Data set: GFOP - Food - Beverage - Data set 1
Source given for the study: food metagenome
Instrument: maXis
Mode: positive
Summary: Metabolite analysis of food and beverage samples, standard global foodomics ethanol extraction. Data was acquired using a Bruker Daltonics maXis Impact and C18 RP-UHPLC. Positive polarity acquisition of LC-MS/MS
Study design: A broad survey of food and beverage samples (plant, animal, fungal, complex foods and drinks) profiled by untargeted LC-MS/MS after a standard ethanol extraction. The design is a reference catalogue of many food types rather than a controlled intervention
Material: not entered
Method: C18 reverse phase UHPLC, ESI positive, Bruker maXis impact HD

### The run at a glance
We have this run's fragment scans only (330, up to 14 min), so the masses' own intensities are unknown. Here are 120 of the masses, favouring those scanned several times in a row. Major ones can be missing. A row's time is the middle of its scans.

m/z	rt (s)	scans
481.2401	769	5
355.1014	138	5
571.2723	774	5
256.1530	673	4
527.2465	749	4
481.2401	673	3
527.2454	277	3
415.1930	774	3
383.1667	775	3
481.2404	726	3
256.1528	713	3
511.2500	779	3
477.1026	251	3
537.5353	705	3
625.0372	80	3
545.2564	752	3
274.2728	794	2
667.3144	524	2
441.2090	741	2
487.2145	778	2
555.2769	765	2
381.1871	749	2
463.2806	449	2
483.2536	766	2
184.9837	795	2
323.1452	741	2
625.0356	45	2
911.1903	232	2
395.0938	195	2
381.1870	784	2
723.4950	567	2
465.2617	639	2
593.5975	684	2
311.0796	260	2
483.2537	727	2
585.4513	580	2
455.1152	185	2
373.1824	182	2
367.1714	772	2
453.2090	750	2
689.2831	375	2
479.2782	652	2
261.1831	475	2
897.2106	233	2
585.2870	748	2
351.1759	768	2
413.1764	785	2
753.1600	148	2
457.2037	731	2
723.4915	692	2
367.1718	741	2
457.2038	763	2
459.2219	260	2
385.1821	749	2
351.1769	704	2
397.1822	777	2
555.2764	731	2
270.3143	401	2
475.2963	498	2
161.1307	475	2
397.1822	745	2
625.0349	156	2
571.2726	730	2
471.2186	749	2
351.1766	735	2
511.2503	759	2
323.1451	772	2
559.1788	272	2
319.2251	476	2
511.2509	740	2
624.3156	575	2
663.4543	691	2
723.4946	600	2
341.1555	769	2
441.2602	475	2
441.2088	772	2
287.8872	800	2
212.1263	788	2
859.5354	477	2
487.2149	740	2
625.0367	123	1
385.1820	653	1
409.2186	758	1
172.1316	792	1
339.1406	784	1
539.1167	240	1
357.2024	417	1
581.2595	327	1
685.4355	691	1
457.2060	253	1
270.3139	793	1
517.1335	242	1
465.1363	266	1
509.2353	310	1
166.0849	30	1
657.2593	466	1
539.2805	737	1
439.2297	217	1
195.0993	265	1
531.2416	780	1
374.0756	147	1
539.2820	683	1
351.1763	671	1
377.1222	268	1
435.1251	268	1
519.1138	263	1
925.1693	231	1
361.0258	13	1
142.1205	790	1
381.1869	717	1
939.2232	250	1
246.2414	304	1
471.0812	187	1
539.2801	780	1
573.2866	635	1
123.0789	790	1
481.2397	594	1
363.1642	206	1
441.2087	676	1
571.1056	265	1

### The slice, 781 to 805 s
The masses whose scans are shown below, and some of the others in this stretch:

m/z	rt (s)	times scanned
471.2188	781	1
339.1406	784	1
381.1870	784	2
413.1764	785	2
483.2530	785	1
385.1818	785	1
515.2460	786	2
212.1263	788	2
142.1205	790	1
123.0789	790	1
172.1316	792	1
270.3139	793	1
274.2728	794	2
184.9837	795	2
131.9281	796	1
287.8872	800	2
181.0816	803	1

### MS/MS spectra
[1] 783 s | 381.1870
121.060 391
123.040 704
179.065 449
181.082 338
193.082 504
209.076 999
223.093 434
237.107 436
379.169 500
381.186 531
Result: Ion formula probably C18H30NaO7+. The call may need more than this one scan.

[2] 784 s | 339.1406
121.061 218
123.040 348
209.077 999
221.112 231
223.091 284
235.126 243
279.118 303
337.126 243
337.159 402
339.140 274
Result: Ion formula probably C15H24NaO7+. The call may need more than this one scan.

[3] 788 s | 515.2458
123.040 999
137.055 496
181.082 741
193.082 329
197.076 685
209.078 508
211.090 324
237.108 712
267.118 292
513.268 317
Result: Ion formula probably C23H40NaO11+. A better scan would help confirm this.

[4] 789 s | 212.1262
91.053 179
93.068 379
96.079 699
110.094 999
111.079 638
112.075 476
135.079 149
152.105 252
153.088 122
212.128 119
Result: Losses from the precursor: C2H4O2 to 152.105.

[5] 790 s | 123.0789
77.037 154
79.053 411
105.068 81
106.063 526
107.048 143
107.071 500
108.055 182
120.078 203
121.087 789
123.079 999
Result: Losses from the precursor: H2O to 105.068, C2H6O to 77.037. Fragments with one fitting formula: 108.055 C5H6N3+.

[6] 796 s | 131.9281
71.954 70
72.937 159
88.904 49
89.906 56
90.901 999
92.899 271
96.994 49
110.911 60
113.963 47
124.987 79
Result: Reads as inorganic or metal-containing ion. Estimated probability 0.80.

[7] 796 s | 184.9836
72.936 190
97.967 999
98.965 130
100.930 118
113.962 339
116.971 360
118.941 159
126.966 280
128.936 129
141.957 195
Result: Reads as inorganic or metal-containing ion. Estimated probability 0.80.

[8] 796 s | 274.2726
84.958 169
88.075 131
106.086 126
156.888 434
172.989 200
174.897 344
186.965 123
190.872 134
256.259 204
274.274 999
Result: Ion formula probably C16H36NO2+. A better scan would help confirm this. Much of the strong signal is not assigned to this ion.

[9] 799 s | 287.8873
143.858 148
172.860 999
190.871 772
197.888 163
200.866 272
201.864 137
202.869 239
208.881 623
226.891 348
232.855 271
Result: Reads as inorganic or metal-containing ion. Estimated probability 0.80.

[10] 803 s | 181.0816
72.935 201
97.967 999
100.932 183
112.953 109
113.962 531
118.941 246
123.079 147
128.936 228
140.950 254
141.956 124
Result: Reads as inorganic or metal-containing ion. Estimated probability 0.80.

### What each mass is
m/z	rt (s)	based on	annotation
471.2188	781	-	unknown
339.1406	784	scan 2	tentatively C15H24NaO7+
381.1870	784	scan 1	tentatively C18H30NaO7+
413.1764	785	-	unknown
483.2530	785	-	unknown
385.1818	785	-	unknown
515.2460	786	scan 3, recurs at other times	tentatively C23H40NaO11+ (perhaps background, or a peak's tail)
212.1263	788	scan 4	unknown
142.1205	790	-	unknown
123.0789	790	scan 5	unknown
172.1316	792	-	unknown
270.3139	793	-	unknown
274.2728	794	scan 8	tentatively C16H36NO2+ (the spectrum may be mixed)
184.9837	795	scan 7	probably an inorganic or metal-containing ion
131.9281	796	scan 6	probably an inorganic or metal-containing ion
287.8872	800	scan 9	probably an inorganic or metal-containing ion
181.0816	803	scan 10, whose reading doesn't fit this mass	unknown